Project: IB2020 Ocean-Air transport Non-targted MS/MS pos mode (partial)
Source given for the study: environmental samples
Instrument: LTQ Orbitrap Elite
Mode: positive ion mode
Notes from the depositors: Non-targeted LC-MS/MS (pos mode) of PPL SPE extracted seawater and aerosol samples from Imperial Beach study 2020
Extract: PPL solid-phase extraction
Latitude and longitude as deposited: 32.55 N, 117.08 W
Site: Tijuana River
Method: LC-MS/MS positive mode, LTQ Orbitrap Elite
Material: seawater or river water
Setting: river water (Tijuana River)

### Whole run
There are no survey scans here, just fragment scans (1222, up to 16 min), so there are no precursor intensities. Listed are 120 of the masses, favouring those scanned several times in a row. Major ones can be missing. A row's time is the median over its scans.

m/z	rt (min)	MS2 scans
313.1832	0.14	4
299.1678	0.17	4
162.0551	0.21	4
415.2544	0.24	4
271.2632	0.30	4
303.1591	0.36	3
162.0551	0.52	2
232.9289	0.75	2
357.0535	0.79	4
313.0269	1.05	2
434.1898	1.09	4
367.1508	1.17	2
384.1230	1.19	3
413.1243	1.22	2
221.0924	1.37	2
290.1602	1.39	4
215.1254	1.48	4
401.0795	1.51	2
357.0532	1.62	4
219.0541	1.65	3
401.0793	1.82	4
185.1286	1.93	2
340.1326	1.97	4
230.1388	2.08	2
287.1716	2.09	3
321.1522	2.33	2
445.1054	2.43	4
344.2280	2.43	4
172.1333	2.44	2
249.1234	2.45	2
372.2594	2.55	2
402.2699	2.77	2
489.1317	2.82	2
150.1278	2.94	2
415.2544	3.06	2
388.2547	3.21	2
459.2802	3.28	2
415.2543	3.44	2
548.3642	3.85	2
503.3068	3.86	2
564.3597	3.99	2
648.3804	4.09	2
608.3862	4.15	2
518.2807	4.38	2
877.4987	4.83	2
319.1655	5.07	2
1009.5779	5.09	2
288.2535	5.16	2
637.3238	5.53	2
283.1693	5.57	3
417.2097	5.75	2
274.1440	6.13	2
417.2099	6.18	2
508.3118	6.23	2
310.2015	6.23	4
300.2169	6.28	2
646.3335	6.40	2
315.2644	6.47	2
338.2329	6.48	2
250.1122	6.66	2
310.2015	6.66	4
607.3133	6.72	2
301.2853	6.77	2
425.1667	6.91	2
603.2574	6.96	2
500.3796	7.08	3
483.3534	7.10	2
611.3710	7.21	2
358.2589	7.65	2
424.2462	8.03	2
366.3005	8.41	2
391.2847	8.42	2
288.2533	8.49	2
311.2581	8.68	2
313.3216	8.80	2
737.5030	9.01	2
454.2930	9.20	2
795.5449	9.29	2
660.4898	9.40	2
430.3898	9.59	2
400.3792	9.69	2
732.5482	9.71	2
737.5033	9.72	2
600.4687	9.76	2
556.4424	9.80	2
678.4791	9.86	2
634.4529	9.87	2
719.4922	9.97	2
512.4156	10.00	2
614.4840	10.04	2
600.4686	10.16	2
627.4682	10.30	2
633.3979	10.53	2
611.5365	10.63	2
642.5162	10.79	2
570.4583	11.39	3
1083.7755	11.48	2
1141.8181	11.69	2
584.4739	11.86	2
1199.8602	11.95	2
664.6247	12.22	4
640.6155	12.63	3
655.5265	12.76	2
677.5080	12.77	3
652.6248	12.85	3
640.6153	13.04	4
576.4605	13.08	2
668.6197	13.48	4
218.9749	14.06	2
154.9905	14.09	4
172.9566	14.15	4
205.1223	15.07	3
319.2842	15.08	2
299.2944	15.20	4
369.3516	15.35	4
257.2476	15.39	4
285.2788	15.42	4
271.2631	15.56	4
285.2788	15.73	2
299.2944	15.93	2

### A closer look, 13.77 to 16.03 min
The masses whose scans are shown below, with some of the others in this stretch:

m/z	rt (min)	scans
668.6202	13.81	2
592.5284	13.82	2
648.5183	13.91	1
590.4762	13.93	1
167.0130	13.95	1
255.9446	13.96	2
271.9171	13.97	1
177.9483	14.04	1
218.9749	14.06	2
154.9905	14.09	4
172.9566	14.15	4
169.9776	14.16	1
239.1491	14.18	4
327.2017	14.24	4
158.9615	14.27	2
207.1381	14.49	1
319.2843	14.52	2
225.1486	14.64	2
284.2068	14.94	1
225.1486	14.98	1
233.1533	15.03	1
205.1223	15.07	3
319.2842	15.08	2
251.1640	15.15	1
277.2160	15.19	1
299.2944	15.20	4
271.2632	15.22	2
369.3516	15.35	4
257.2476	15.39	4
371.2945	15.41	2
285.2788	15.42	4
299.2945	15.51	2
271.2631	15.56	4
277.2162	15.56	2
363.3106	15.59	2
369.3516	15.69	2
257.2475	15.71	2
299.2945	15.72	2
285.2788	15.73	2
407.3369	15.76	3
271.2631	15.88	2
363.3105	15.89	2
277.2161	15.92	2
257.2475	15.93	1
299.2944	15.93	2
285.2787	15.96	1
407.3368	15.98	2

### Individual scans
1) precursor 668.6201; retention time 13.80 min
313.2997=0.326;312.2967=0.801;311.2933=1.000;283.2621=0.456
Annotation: Best ion formula, uncertain: C41H82NO5+.
Annotated peaks: 311.2933: C20H39O2+ | 283.2621: C18H35O2+

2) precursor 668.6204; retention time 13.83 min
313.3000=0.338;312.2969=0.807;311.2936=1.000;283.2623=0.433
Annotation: Best ion formula, uncertain: C41H82NO5+.
Annotated peaks: 311.2936: C20H39O2+ | 283.2623: C18H35O2+

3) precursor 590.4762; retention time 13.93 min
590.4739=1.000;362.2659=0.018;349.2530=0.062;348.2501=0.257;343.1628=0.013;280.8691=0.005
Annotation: Likely formula C34H65NO5 ([M+Na]+, ion C34H65NNaO5+). Confidence 0.99. Class: Carboxylic acids and derivatives.
Annotated peaks: 590.4739: precursor | 362.2659: C20H37NNaO3+ | 348.2501: C19H35NNaO3+

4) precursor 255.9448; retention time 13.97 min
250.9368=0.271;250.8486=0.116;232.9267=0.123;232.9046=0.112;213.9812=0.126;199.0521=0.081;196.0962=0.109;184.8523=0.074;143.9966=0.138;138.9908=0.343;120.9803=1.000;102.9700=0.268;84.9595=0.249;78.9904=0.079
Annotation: Reads as inorganic or metal-containing ion. Confidence 0.65.

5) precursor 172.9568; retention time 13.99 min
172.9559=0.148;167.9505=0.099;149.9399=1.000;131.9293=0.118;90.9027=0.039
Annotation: Reads as inorganic or metal-containing ion. Confidence 0.80.

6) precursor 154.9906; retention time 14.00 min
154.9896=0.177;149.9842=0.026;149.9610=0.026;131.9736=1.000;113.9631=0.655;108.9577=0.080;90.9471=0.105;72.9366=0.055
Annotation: Reads as inorganic or metal-containing ion. Confidence 0.80.

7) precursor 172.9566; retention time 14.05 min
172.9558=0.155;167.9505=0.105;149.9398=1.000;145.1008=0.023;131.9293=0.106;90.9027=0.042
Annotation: Reads as inorganic or metal-containing ion. Confidence 0.80.

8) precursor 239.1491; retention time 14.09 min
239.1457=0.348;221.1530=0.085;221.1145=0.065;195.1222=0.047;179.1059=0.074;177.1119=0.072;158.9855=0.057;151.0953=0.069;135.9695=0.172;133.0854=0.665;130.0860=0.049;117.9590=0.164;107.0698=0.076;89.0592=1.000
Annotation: Tentatively pentaethylene glycol, OCCOCCOCCOCCOCCO or a related isomer (C10H22O6, [M+H]+). A better scan would help confirm this. Confidence 0.54.
Annotated peaks: 239.1457: precursor | 195.1222: C8H19O5+ (C2H4O lost) | 177.1119: C8H17O4+ (C2H6O2 lost) | 151.0953: C6H15O4+ (C4H8O2 lost) | 133.0854: C6H13O3+ | 107.0698: C4H11O3+ | 89.0592: C4H9O2+
Ranked candidates for C10H22O6 [M+H]+: pentaethylene glycol, OCCOCCOCCOCCOCCO: 0.39 | not listed: 0.61

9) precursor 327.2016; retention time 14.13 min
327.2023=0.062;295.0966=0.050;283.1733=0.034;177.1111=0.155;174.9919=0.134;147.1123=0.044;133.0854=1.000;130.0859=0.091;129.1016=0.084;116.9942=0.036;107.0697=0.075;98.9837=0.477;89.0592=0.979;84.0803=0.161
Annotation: Small ions: 133.0854 C6H13O3+, 130.0859 C6H12NO2+, 129.1016 C6H13N2O+, 107.0697 C4H11O3+, 89.0592 C4H9O2+, 84.0803 C5H10N+.

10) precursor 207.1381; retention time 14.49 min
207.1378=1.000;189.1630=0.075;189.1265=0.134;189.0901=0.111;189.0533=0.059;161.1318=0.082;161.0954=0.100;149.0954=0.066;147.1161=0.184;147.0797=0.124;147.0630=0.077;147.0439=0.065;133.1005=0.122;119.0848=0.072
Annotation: Ion formula C13H19O2+; adduct and structure open. Confidence 1.00.
Annotated peaks: 207.1378: precursor | 189.1265: C13H17O+ (H2O lost) | 161.1318: C12H17+ (CH2O2 lost) | 161.0954: C11H13O+ (C2H6O lost) | 149.0954: C10H13O+ (C3H6O lost) | 147.1161: C11H15+ (C2H4O2 lost) | 147.0797: C10H11O+ (C3H8O lost) | 133.1005: C10H13+ (C3H6O2 lost) | 119.0848: C9H11+ (C4H8O2 lost)

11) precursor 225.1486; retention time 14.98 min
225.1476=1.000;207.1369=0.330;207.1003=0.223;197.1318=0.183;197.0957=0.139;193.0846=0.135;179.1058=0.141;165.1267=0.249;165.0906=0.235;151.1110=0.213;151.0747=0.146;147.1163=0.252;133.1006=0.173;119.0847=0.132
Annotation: Ion formula C13H21O3+; adduct and structure open. Confidence 1.00.
Annotated peaks: 225.1476: precursor | 207.1369: C13H19O2+ (H2O lost) | 179.1058: C11H15O2+ (C2H6O lost) | 165.1267: C11H17O+ (C2H4O2 lost) | 165.0906: C10H13O2+ (C3H8O lost) | 151.1110: C10H15O+ (C3H6O2 lost) | 151.0747: C9H11O2+ (C4H10O lost) | 147.1163: C11H15+ (C2H6O3 lost) | 133.1006: C10H13+ (C3H8O3 lost) | 119.0847: C9H11+

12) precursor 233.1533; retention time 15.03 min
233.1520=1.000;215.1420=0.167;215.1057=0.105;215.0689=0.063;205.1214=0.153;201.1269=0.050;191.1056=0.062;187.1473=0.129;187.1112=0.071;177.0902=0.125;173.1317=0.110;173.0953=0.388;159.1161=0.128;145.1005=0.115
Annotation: Ion formula C15H21O2+; adduct and structure open. Confidence 1.00.
Annotated peaks: 233.1520: precursor | 215.1420: C15H19O+ (H2O lost) | 205.1214: C13H17O2+ (C2H4 lost) | 201.1269: C14H17O+ (CH4O lost) | 191.1056: C12H15O2+ (C3H6 lost) | 187.1473: C14H19+ (CH2O2 lost) | 187.1112: C13H15O+ (C2H6O lost) | 177.0902: C11H13O2+ (C4H8 lost) | 173.1317: C13H17+ (C2H4O2 lost) | 173.0953: C12H13O+ (C3H8O lost) | 159.1161: C12H15+ (C3H6O2 lost) | 145.1005: C11H13+ (C4H8O2 lost)

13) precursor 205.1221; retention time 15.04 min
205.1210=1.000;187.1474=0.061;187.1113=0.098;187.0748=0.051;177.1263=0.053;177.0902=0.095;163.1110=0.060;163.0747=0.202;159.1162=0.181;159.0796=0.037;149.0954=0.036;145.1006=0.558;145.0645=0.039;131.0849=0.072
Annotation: Ion formula C13H17O2+; adduct and structure open. Confidence 1.00.
Annotated peaks: 205.1210: precursor | 187.1113: C13H15O+ (H2O lost) | 177.1263: C12H17O+ (CO lost) | 177.0902: C11H13O2+ (C2H4 lost) | 163.1110: C11H15O+ (C2H2O lost) | 163.0747: C10H11O2+ (C3H6 lost) | 159.1162: C12H15+ (CH2O2 lost) | 159.0796: C11H11O+ (C2H6O lost) | 149.0954: C10H13O+ (C3H4O lost) | 145.1006: C11H13+ (C2H4O2 lost) | 145.0645: C10H9O+ (C3H8O lost) | 131.0849: C10H11+ (C3H6O2 lost)

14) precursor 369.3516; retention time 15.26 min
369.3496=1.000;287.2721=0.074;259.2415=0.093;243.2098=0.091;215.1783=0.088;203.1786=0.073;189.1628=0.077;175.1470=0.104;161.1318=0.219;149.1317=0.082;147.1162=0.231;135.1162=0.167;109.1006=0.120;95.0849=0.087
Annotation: Ion formula C27H45+; adduct and structure open. Confidence 1.00. Class: Steroids and steroid derivatives.
Annotated peaks: 369.3496: precursor | 287.2721: C21H35+ (C6H10 lost) | 259.2415: C19H31+ | 243.2098: C18H27+ | 215.1783: C16H23+ | 203.1786: C15H23+ | 189.1628: C14H21+ | 175.1470: C13H19+ | 161.1318: C12H17+ | 149.1317: C11H17+ | 147.1162: C11H15+ | 135.1162: C10H15+ | 109.1006: C8H13+ | 95.0849: C7H11+

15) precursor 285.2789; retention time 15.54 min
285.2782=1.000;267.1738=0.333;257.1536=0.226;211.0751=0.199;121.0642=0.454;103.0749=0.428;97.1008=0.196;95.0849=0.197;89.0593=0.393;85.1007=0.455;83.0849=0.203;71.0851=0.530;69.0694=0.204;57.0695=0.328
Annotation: Likely formula C18H36O2 ([M+H]+, ion C18H37O2+). Confidence 0.97. Class: Fatty Acyls.
Annotated peaks: 285.2782: precursor | 103.0749: C5H11O2+ | 97.1008: C7H13+ | 95.0849: C7H11+ | 85.1007: C6H13+ | 83.0849: C6H11+ | 71.0851: C5H11+ | 69.0694: C5H9+ | 57.0695: C4H9+

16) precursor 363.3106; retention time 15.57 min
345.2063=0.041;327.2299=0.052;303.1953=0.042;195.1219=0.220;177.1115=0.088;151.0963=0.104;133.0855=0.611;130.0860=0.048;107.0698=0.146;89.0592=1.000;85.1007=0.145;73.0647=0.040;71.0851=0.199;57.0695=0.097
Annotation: [M+H]+ of C20H42O5: 3,6,9,12-Tetraoxatetracosan-1-ol, CCCCCCCCCCCCOCCOCCOCCOCCO, or an isomer much like it. Confidence 0.90. Class: Organooxygen compounds.
Annotated peaks: 195.1219: C8H19O5+ | 151.0963: C6H15O4+ | 107.0698: C4H11O3+ | 85.1007: C6H13+ | 71.0851: C5H11+ | 57.0695: C4H9+
Ranked candidates for C20H42O5 [M+H]+: 3,6,9,12-Tetraoxatetracosan-1-ol, CCCCCCCCCCCCOCCOCCOCCOCCO: 0.43 | not listed: 0.57

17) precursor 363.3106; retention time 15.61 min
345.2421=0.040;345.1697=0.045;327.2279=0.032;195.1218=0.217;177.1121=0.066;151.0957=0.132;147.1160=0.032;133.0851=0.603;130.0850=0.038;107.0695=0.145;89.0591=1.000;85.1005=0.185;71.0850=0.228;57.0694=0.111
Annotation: Tentative: 3,6,9,12-Tetraoxatetracosan-1-ol (C20H42O5, [M+H]+), CCCCCCCCCCCCOCCOCCOCCOCCO, or a close isomer. Chain isomers are possible.
Annotated peaks: 195.1218: C8H19O5+ | 151.0957: C6H15O4+ | 107.0695: C4H11O3+ | 85.1005: C6H13+ | 71.0850: C5H11+ | 57.0694: C4H9+

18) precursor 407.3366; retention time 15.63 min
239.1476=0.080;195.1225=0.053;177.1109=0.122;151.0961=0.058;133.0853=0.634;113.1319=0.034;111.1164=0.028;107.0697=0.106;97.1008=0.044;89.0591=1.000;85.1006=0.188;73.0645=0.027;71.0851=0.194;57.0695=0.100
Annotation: [M+H]+, C22H46O6, CCCCCCCCCCCCOCCOCCOCCOCCOCCO, Laureth-5 [level 2] Chain, branch and double-bond positions are not determined. Compound class: Organooxygen compounds.
Annotated peaks: 239.1476: C10H23O6+ | 195.1225: C8H19O5+ | 151.0961: C6H15O4+ | 113.1319: C8H17+ | 111.1164: C8H15+ | 97.1008: C7H13+ | 85.1006: C6H13+ | 73.0645: C4H9O+ | 71.0851: C5H11+ | 57.0695: C4H9+

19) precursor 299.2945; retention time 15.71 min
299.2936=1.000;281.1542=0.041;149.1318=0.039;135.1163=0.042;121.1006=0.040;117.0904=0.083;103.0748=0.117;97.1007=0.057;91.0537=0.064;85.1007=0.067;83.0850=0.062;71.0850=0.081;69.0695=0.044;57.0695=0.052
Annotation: Likely formula C19H38O2 ([M+H]+, ion C19H39O2+). Confidence 0.98.
Annotated peaks: 299.2936: precursor | 149.1318: C11H17+ | 135.1163: C10H15+ | 121.1006: C9H13+ | 117.0904: C6H13O2+ | 103.0748: C5H11O2+ | 97.1007: C7H13+ | 85.1007: C6H13+ | 83.0850: C6H11+ | 71.0850: C5H11+ | 69.0695: C5H9+ | 57.0695: C4H9+
Ranked candidates for C19H38O2 [M+H]+: Methyl stearate, CCCCCCCCCCCCCCCCCC(=O)OC: 0.26 | not listed: 0.74

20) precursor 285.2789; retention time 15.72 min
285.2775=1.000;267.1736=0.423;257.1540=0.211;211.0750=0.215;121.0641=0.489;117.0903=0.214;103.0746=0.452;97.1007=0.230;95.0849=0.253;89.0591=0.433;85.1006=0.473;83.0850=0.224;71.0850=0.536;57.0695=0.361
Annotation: Likely formula C18H36O2 ([M+H]+, ion C18H37O2+). Confidence 0.97. Class: Fatty Acyls.
Annotated peaks: 285.2775: precursor | 117.0903: C6H13O2+ | 103.0746: C5H11O2+ | 97.1007: C7H13+ | 95.0849: C7H11+ | 85.1006: C6H13+ | 83.0850: C6H11+ | 71.0850: C5H11+ | 57.0695: C4H9+

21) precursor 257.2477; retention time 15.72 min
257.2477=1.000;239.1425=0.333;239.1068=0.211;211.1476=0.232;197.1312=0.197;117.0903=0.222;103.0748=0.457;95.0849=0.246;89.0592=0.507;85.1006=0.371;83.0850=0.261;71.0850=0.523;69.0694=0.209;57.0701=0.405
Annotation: Ion formula C16H33O2+; adduct and structure open. Confidence 1.00. Class: Fatty Acyls.
Annotated peaks: 257.2477: precursor | 117.0903: C6H13O2+ | 103.0748: C5H11O2+ | 95.0849: C7H11+ | 85.1006: C6H13+ | 83.0850: C6H11+ | 71.0850: C5H11+ | 69.0694: C5H9+ | 57.0701: C4H9+
Ranked candidates for C16H32O2 [M+H]+: Methyl pentadecanoate, CCCCCCCCCCCCCCC(=O)OC: 0.28 | Tetradecyl acetate, CCCCCCCCCCCCCCOC(C)=O: 0.09 | Ethyl myristate, CCCCCCCCCCCCCC(=O)OCC: 0.05 | not listed: 0.58

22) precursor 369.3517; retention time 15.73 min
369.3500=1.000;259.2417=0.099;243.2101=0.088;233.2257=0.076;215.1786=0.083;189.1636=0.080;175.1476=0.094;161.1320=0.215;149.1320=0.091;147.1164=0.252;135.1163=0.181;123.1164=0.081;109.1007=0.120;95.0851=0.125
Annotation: Ion formula C27H45+; adduct and structure open. Confidence 1.00.
Annotated peaks: 369.3500: precursor | 259.2417: C19H31+ | 243.2101: C18H27+ | 233.2257: C17H29+ | 215.1786: C16H23+ | 189.1636: C14H21+ | 175.1476: C13H19+ | 161.1320: C12H17+ | 149.1320: C11H17+ | 147.1164: C11H15+ | 135.1163: C10H15+ | 123.1164: C9H15+ | 109.1007: C8H13+ | 95.0851: C7H11+

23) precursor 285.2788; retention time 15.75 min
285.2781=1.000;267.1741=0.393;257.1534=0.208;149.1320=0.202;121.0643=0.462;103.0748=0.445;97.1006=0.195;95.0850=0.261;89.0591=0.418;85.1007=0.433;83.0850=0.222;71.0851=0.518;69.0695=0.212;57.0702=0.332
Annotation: Likely formula C18H36O2 ([M+H]+, ion C18H37O2+). Confidence 0.97.
Annotated peaks: 285.2781: precursor | 149.1320: C11H17+ | 103.0748: C5H11O2+ | 97.1006: C7H13+ | 95.0850: C7H11+ | 85.1007: C6H13+ | 83.0850: C6H11+ | 71.0851: C5H11+ | 69.0695: C5H9+ | 57.0702: C4H9+

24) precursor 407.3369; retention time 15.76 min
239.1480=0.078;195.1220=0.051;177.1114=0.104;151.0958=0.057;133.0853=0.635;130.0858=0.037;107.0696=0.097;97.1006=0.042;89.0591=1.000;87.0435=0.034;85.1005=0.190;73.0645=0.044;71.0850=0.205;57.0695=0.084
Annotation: Tentative: Laureth-5 (C22H46O6, [M+H]+), CCCCCCCCCCCCOCCOCCOCCOCCOCCO, or a close isomer. Branching and double-bond position are not determined by this spectrum.
Annotated peaks: 239.1480: C10H23O6+ | 195.1220: C8H19O5+ | 151.0958: C6H15O4+ | 97.1006: C7H13+ | 87.0435: C4H7O2+ | 85.1005: C6H13+ | 73.0645: C4H9O+ | 71.0850: C5H11+ | 57.0695: C4H9+

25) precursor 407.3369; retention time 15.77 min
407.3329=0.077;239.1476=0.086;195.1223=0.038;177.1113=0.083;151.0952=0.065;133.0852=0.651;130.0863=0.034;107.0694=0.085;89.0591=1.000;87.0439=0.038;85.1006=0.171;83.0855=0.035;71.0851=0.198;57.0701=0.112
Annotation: Putatively Laureth-5 (C22H46O6, [M+H]+): CCCCCCCCCCCCOCCOCCOCCOCCOCCO Chain, branch and double-bond positions are not determined.
Annotated peaks: 407.3329: precursor | 239.1476: C10H23O6+ | 195.1223: C8H19O5+ | 151.0952: C6H15O4+ | 87.0439: C4H7O2+ | 85.1006: C6H13+ | 83.0855: C6H11+ | 71.0851: C5H11+ | 57.0701: C4H9+

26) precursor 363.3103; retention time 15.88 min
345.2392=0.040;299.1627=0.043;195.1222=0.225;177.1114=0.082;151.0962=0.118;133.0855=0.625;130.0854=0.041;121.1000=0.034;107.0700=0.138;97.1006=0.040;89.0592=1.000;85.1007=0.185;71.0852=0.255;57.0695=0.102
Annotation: Tentative: 3,6,9,12-Tetraoxatetracosan-1-ol (C20H42O5, [M+H]+), CCCCCCCCCCCCOCCOCCOCCOCCO, or a close isomer. The spectrum does not place double bonds or branches.
Annotated peaks: 195.1222: C8H19O5+ | 151.0962: C6H15O4+ | 107.0700: C4H11O3+ | 97.1006: C7H13+ | 85.1007: C6H13+ | 71.0852: C5H11+ | 57.0695: C4H9+

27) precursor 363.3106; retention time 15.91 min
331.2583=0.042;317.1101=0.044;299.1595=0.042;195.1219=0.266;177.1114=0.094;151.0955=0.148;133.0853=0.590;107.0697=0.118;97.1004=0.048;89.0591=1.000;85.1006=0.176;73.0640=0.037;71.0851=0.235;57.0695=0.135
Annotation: Formula C20H42O5, ion [M+H]+. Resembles 3,6,9,12-Tetraoxatetracosan-1-ol (C(C)CCCCCCCCCCOCCOCCOCCOCCO) but not peak for peak; possibly an isomer. The spectrum does not place double bonds or branches.
Annotated peaks: 195.1219: C8H19O5+ | 151.0955: C6H15O4+ | 107.0697: C4H11O3+ | 97.1004: C7H13+ | 85.1006: C6H13+ | 73.0640: C4H9O+ | 71.0851: C5H11+ | 57.0695: C4H9+

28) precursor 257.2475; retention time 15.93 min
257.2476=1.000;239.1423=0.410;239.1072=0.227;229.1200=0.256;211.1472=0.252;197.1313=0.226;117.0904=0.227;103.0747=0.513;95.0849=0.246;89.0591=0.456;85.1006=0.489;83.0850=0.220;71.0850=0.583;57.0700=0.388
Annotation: Ion formula C16H33O2+; adduct and structure open. Confidence 0.99. Class: Fatty Acyls.
Annotated peaks: 257.2476: precursor | 117.0904: C6H13O2+ | 103.0747: C5H11O2+ | 95.0849: C7H11+ | 85.1006: C6H13+ | 83.0850: C6H11+ | 71.0850: C5H11+ | 57.0700: C4H9+
Ranked candidates for C16H32O2 [M+H]+: Methyl pentadecanoate, CCCCCCCCCCCCCCC(=O)OC: 0.25 | Tetradecyl acetate, CCCCCCCCCCCCCCOC(C)=O: 0.05 | 9,13-dimethyltetradecanoic acid, CC(C)CCCC(C)CCCCCCCC(=O)O: 0.04 | Palmitic acid, CCCCCCCCCCCCCCCC(=O)O: 0.03 | not listed: 0.63

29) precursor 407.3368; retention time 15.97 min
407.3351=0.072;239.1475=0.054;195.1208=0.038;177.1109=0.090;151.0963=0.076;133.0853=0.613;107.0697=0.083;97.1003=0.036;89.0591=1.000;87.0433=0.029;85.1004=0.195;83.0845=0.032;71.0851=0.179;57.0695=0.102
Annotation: Level 3: C22H46O6 | [M+H]+ | Laureth-5 or isomer | CCCCCCCCCCCCOCCOCCOCCOCCOCCO Chain isomers are possible. Compound class: Organic oxygen compounds / Organooxygen compounds.
Annotated peaks: 407.3351: precursor | 239.1475: C10H23O6+ | 195.1208: C8H19O5+ | 151.0963: C6H15O4+ | 97.1003: C7H13+ | 87.0433: C4H7O2+ | 85.1004: C6H13+ | 83.0845: C6H11+ | 71.0851: C5H11+ | 57.0695: C4H9+

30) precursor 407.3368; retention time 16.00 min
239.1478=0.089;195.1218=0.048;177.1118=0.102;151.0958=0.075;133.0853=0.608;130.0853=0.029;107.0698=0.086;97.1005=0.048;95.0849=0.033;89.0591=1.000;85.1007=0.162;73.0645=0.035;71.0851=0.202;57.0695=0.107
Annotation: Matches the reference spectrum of Laureth-5. Formula C22H46O6, ion [M+H]+, structure C(CCCCC)CCCCCCOCCOCCOCCOCCOCCO. Chain, branch and double-bond positions are not determined. Belongs to Organic oxygen compounds / Organooxygen compounds.
Annotated peaks: 239.1478: C10H23O6+ | 195.1218: C8H19O5+ | 151.0958: C6H15O4+ | 97.1005: C7H13+ | 85.1007: C6H13+ | 73.0645: C4H9O+ | 71.0851: C5H11+ | 57.0695: C4H9+

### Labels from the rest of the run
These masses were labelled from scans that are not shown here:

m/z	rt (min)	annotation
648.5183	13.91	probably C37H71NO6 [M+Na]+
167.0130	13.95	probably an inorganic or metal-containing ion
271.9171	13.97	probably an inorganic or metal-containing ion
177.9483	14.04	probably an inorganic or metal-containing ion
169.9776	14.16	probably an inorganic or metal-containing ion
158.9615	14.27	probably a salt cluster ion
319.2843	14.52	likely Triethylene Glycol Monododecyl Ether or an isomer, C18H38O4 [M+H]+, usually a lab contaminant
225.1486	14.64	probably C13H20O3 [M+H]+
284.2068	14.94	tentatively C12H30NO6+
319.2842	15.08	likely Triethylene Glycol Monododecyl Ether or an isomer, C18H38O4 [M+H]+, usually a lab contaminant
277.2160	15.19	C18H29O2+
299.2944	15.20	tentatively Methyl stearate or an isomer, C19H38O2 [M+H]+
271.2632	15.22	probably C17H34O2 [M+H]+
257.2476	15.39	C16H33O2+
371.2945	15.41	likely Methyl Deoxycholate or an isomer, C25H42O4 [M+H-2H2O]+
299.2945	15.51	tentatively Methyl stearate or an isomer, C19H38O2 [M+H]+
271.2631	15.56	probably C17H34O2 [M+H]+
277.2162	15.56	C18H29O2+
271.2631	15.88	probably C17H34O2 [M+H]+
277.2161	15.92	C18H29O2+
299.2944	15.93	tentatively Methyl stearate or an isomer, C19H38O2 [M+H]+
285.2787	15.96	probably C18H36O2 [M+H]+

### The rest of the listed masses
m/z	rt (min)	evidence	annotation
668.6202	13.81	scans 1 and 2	tentatively C41H82NO5+
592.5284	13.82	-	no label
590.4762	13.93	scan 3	probably C34H65NO5 [M+Na]+
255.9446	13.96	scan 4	probably an inorganic or metal-containing ion
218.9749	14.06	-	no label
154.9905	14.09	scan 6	probably an inorganic or metal-containing ion
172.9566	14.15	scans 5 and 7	probably an inorganic or metal-containing ion
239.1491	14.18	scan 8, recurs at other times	tentatively pentaethylene glycol or an isomer, C10H22O6 [M+H]+, usually a lab contaminant (perhaps background, or a peak's tail)
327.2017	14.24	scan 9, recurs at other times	no label (perhaps background, or a peak's tail)
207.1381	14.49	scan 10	C13H19O2+
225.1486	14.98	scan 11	C13H21O3+
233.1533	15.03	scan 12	C15H21O2+
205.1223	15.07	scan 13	C13H17O2+
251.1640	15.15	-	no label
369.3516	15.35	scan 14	C27H45+
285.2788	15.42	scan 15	probably C18H36O2 [M+H]+
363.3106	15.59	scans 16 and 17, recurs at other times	3,6,9,12-Tetraoxatetracosan-1-ol or an isomer, C20H42O5 [M+H]+, usually a lab contaminant (perhaps background, or a peak's tail)
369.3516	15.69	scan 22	C27H45+
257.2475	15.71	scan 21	C16H33O2+
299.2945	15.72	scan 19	probably C19H38O2 [M+H]+
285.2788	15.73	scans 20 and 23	probably C18H36O2 [M+H]+
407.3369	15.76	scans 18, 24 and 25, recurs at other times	putatively Laureth-5 or an isomer, C22H46O6 [M+H]+, usually a lab contaminant (perhaps background, or a peak's tail)
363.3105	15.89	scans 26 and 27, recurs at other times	tentatively 3,6,9,12-Tetraoxatetracosan-1-ol or an isomer, C20H42O5 [M+H]+, usually a lab contaminant (perhaps background, or a peak's tail)
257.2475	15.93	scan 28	C16H33O2+
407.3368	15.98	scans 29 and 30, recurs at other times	putatively Laureth-5 or an isomer, C22H46O6 [M+H]+, usually a lab contaminant (perhaps background, or a peak's tail)